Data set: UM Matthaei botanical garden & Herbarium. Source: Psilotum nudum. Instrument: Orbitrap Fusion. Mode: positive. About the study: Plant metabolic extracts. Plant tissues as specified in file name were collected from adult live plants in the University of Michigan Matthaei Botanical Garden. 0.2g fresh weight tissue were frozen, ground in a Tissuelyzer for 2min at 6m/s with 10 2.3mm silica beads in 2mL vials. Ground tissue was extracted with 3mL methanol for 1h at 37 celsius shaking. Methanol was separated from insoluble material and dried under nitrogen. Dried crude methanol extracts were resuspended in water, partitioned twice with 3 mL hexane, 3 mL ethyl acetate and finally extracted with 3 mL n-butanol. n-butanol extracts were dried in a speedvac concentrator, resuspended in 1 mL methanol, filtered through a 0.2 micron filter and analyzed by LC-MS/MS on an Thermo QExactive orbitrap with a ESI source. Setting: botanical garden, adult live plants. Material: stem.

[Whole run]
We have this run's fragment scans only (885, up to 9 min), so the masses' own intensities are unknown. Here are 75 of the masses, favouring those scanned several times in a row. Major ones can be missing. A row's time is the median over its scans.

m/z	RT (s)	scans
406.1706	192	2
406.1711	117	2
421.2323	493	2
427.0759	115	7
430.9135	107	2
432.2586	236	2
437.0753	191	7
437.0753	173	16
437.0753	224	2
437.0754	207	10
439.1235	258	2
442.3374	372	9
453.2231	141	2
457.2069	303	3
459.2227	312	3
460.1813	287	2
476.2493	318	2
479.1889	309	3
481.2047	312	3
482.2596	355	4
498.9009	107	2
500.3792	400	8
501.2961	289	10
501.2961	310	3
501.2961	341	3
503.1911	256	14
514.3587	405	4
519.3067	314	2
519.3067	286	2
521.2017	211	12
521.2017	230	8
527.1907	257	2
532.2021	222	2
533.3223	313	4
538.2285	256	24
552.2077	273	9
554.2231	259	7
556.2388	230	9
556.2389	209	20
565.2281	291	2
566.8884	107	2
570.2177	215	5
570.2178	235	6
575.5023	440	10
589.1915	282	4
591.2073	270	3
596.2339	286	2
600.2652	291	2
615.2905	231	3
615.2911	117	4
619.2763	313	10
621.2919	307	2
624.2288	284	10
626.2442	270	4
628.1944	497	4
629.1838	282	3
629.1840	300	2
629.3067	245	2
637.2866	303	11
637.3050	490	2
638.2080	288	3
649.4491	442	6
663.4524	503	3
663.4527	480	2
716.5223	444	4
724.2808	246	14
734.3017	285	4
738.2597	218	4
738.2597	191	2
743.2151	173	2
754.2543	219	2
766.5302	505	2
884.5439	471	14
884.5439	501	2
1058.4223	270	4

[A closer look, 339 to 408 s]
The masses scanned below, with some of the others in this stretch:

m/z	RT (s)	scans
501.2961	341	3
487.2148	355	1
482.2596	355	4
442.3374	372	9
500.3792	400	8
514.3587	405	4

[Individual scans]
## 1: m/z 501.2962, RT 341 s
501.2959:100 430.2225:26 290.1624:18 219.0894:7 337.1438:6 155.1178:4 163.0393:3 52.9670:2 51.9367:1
Tentative composition C24H47NaO7P+. This ion alone may not settle the call.

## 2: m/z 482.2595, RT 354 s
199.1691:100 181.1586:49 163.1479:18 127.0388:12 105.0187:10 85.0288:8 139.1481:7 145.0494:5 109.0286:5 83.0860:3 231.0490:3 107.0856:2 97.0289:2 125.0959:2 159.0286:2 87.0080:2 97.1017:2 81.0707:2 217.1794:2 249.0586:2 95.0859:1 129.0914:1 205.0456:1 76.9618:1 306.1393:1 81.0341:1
Likely formula C21H36O11 ([M+NH4]+, ion C21H40NO11+). Estimated probability 0.97.
Annotated peaks:
- m/z 85.0288 C4H5O2+
- m/z 105.0187 C3H5O4+
- m/z 109.0286 C6H5O2+
- m/z 127.0388 C6H7O3+
- m/z 139.1481 C10H19+
- m/z 145.0494 C6H9O4+
- m/z 163.1479 C12H19+
- m/z 181.1586 C12H21O+
- m/z 199.1691 C12H23O2+

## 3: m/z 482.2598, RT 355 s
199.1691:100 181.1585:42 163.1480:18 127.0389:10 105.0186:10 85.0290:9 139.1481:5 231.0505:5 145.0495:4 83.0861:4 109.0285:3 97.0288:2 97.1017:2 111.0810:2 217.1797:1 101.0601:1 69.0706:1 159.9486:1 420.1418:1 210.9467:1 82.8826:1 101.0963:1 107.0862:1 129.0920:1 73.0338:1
Likely formula C21H36O11 ([M+NH4]+, ion C21H40NO11+). Estimated probability 0.96.
Annotated peaks:
- m/z 83.0861 C6H11+
- m/z 85.0290 C4H5O2+
- m/z 105.0186 C3H5O4+
- m/z 127.0389 C6H7O3+
- m/z 139.1481 C10H19+
- m/z 145.0495 C6H9O4+
- m/z 163.1480 C12H19+
- m/z 181.1585 C12H21O+
- m/z 199.1691 C12H23O2+
- m/z 231.0505 C9H11O7+

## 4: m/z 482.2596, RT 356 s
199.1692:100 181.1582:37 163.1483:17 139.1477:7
Likely formula C21H36O11 ([M+NH4]+, ion C21H40NO11+). This scan alone may not settle the call. Estimated probability 0.92.
Annotated peaks:
- m/z 139.1477 C10H19+
- m/z 163.1483 C12H19+
- m/z 181.1582 C12H21O+
- m/z 199.1692 C12H23O2+

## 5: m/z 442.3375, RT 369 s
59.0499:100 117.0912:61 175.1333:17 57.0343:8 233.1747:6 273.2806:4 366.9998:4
Likely PPG (7), CC(O)COC(C)COC(C)COC(C)COC(C)COC(C)COC(C)CO (C21H44O8, [M+NH4]+). Estimated probability 0.86. Likely class: Organooxygen compounds.
Annotated peaks:
- m/z 57.0343 C3H5O+
- m/z 59.0499 C3H7O+
- m/z 117.0912 C6H13O2+
- m/z 175.1333 C9H19O3+
- m/z 233.1747 C12H25O4+
Candidates for C21H44O8 [M+NH4]+, with the chance of each:
- PPG (7), CC(O)COC(C)COC(C)COC(C)COC(C)COC(C)COC(C)CO (0.86)
- CC(O)COCC(C)OCC(C)OCC(C)OCC(C)OCC(C)OCC(C)O (0.03)
- none of these (0.11)

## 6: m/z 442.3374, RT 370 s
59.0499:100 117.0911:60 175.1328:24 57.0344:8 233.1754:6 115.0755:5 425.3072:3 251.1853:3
Likely PPG (7), CC(O)COC(C)COC(C)COC(C)COC(C)COC(C)COC(C)CO (C21H44O8, [M+NH4]+). Estimated probability 0.86. Likely class: Organooxygen compounds.
Annotated peaks:
- m/z 57.0344 C3H5O+
- m/z 59.0499 C3H7O+
- m/z 115.0755 C6H11O2+
- m/z 117.0911 C6H13O2+
- m/z 175.1328 C9H19O3+
- m/z 233.1754 C12H25O4+
Candidates for C21H44O8 [M+NH4]+, with the chance of each:
- PPG (7), CC(O)COC(C)COC(C)COC(C)COC(C)COC(C)COC(C)CO (0.86)
- CC(O)COCC(C)OCC(C)OCC(C)OCC(C)OCC(C)OCC(C)O (0.03)
- none of these (0.11)

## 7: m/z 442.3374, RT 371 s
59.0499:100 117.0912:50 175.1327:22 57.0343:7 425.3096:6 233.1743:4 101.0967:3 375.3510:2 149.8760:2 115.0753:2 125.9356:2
Likely PPG (7), CC(O)COC(C)COC(C)COC(C)COC(C)COC(C)COC(C)CO (C21H44O8, [M+NH4]+). Estimated probability 0.86. Likely class: Organooxygen compounds.
Annotated peaks:
- m/z 57.0343 C3H5O+
- m/z 59.0499 C3H7O+
- m/z 117.0912 C6H13O2+
- m/z 175.1327 C9H19O3+
- m/z 233.1743 C12H25O4+
- m/z 425.3096 C21H45O8+ (NH3 lost)
Candidates for C21H44O8 [M+NH4]+, with the chance of each:
- PPG (7), CC(O)COC(C)COC(C)COC(C)COC(C)COC(C)COC(C)CO (0.86)
- CC(O)COCC(C)OCC(C)OCC(C)OCC(C)OCC(C)OCC(C)O (0.03)
- none of these (0.11)

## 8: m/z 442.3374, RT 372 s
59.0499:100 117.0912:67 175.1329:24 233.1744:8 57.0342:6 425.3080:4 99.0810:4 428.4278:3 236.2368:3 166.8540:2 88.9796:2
Likely PPG (7), CC(O)COC(C)COC(C)COC(C)COC(C)COC(C)COC(C)CO (C21H44O8, [M+NH4]+). Estimated probability 0.86.
Annotated peaks:
- m/z 57.0342 C3H5O+
- m/z 59.0499 C3H7O+
- m/z 117.0912 C6H13O2+
- m/z 175.1329 C9H19O3+
- m/z 233.1744 C12H25O4+
Candidates for C21H44O8 [M+NH4]+, with the chance of each:
- PPG (7), CC(O)COC(C)COC(C)COC(C)COC(C)COC(C)COC(C)CO (0.86)
- CC(O)COCC(C)OCC(C)OCC(C)OCC(C)OCC(C)OCC(C)O (0.03)
- none of these (0.11)

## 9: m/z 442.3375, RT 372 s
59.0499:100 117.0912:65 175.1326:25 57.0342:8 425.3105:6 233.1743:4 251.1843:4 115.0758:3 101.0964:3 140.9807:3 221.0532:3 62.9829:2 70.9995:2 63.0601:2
Likely PPG (7), CC(O)COC(C)COC(C)COC(C)COC(C)COC(C)COC(C)CO (C21H44O8, [M+NH4]+). Estimated probability 0.86. Likely class: Organooxygen compounds.
Annotated peaks:
- m/z 57.0342 C3H5O+
- m/z 59.0499 C3H7O+
- m/z 117.0912 C6H13O2+
- m/z 175.1326 C9H19O3+
- m/z 233.1743 C12H25O4+
- m/z 425.3105 C21H45O8+ (NH3 lost)
Candidates for C21H44O8 [M+NH4]+, with the chance of each:
- PPG (7), CC(O)COC(C)COC(C)COC(C)COC(C)COC(C)COC(C)CO (0.86)
- CC(O)COCC(C)OCC(C)OCC(C)OCC(C)OCC(C)OCC(C)O (0.03)
- none of these (0.11)

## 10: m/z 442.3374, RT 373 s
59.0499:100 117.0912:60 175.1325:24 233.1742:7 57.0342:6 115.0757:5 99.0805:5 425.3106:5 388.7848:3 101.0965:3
Likely PPG (7), CC(O)COC(C)COC(C)COC(C)COC(C)COC(C)COC(C)CO (C21H44O8, [M+NH4]+). Estimated probability 0.86. Likely class: Organooxygen compounds.
Annotated peaks:
- m/z 57.0342 C3H5O+
- m/z 59.0499 C3H7O+
- m/z 99.0805 C6H11O+
- m/z 115.0757 C6H11O2+
- m/z 117.0912 C6H13O2+
- m/z 175.1325 C9H19O3+
- m/z 233.1742 C12H25O4+
- m/z 425.3106 C21H45O8+ (NH3 lost)
Candidates for C21H44O8 [M+NH4]+, with the chance of each:
- PPG (7), CC(O)COC(C)COC(C)COC(C)COC(C)COC(C)COC(C)CO (0.86)
- CC(O)COCC(C)OCC(C)OCC(C)OCC(C)OCC(C)OCC(C)O (0.03)
- none of these (0.11)

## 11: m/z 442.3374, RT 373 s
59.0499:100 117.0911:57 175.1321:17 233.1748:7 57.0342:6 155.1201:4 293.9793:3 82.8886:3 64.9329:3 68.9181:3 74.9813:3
Likely PPG (7), CC(O)COC(C)COC(C)COC(C)COC(C)COC(C)COC(C)CO (C21H44O8, [M+NH4]+). Estimated probability 0.85.
Annotated peaks:
- m/z 57.0342 C3H5O+
- m/z 59.0499 C3H7O+
- m/z 117.0911 C6H13O2+
- m/z 175.1321 C9H19O3+
- m/z 233.1748 C12H25O4+
Candidates for C21H44O8 [M+NH4]+, with the chance of each:
- PPG (7), CC(O)COC(C)COC(C)COC(C)COC(C)COC(C)COC(C)CO (0.85)
- CC(O)COCC(C)OCC(C)OCC(C)OCC(C)OCC(C)OCC(C)O (0.03)
- none of these (0.12)

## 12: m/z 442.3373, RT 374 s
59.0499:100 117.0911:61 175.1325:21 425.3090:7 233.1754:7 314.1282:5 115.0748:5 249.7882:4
Likely PPG (7), CC(O)COC(C)COC(C)COC(C)COC(C)COC(C)COC(C)CO (C21H44O8, [M+NH4]+). Estimated probability 0.86. Likely class: Organooxygen compounds.
Annotated peaks:
- m/z 59.0499 C3H7O+
- m/z 115.0748 C6H11O2+
- m/z 117.0911 C6H13O2+
- m/z 175.1325 C9H19O3+
- m/z 233.1754 C12H25O4+
Candidates for C21H44O8 [M+NH4]+, with the chance of each:
- PPG (7), CC(O)COC(C)COC(C)COC(C)COC(C)COC(C)COC(C)CO (0.86)
- CC(O)COCC(C)OCC(C)OCC(C)OCC(C)OCC(C)OCC(C)O (0.03)
- none of these (0.11)

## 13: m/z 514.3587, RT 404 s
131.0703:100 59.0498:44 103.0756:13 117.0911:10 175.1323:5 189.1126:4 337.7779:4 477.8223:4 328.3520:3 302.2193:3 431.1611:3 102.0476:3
Likely formula C24H48O10 ([M+NH4]+, ion C24H52NO10+). Estimated probability 0.98.
Annotated peaks:
- m/z 59.0498 C3H7O+
- m/z 103.0756 C5H11O2+
- m/z 117.0911 C6H13O2+
- m/z 131.0703 C6H11O3+
- m/z 175.1323 C9H19O3+
- m/z 189.1126 C9H17O4+
Candidates for C24H48O10 [M+NH4]+, with the chance of each:
- CC(O)COC(C)COC(C)COC(C)COC(C)COC(C)COC(C)COC(C)C(=O)O (in silico) (0.16)
- CC(O)COC(C)COC(C)COC(C)C(=O)OC(C)COC(C)COC(C)COC(C)CO (0.08)
- CC(O)COC(C)COC(C)COC(C)COC(C)COC(C)COC(C)COCCC(=O)O (0.04)
- none of these (0.72)

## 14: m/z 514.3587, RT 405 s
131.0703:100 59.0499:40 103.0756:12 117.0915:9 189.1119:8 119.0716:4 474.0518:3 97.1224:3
Likely formula C24H48O10 ([M+NH4]+, ion C24H52NO10+). Estimated probability 0.98.
Annotated peaks:
- m/z 59.0499 C3H7O+
- m/z 103.0756 C5H11O2+
- m/z 117.0915 C6H13O2+
- m/z 131.0703 C6H11O3+
- m/z 189.1119 C9H17O4+
Candidates for C24H48O10 [M+NH4]+, with the chance of each:
- CC(O)COC(C)COC(C)COC(C)COC(C)COC(C)COC(C)COC(C)C(=O)O (in silico) (0.16)
- CC(O)COC(C)COC(C)COC(C)C(=O)OC(C)COC(C)COC(C)COC(C)CO (0.08)
- CC(O)COC(C)COC(C)COC(C)COC(C)COC(C)COC(C)COCCC(=O)O (0.04)
- none of these (0.72)

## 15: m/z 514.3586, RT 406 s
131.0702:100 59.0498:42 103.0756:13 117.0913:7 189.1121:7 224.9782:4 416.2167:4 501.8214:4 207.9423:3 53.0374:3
Likely formula C24H48O10 ([M+NH4]+, ion C24H52NO10+). Estimated probability 0.98.
Annotated peaks:
- m/z 59.0498 C3H7O+
- m/z 103.0756 C5H11O2+
- m/z 117.0913 C6H13O2+
- m/z 131.0702 C6H11O3+
- m/z 189.1121 C9H17O4+
Candidates for C24H48O10 [M+NH4]+, with the chance of each:
- CC(O)COC(C)COC(C)COC(C)COC(C)COC(C)COC(C)COC(C)C(=O)O (in silico) (0.16)
- CC(O)COC(C)COC(C)COC(C)C(=O)OC(C)COC(C)COC(C)COC(C)CO (0.08)
- CC(O)COC(C)COC(C)COC(C)COC(C)COC(C)COC(C)COCCC(=O)O (0.04)
- none of these (0.72)

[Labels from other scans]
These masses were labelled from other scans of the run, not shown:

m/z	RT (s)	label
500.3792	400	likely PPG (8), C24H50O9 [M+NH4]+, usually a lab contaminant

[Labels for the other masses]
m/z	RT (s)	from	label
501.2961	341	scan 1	tentatively C24H47NaO7P+
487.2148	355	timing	probably [M+Na]+ of the molecule that gives 482.2596 (C21H36O11)
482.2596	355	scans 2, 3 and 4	probably C21H36O11 [M+NH4]+
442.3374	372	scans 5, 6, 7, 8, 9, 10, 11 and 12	likely PPG (7), C21H44O8 [M+NH4]+, usually a lab contaminant
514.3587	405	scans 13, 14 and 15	probably C24H48O10 [M+NH4]+

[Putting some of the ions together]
- At 355 s, 2 masses probably come from one molecule, C21H36O11: 482.2596 [M+NH4]+ and 487.2148 [M+Na]+.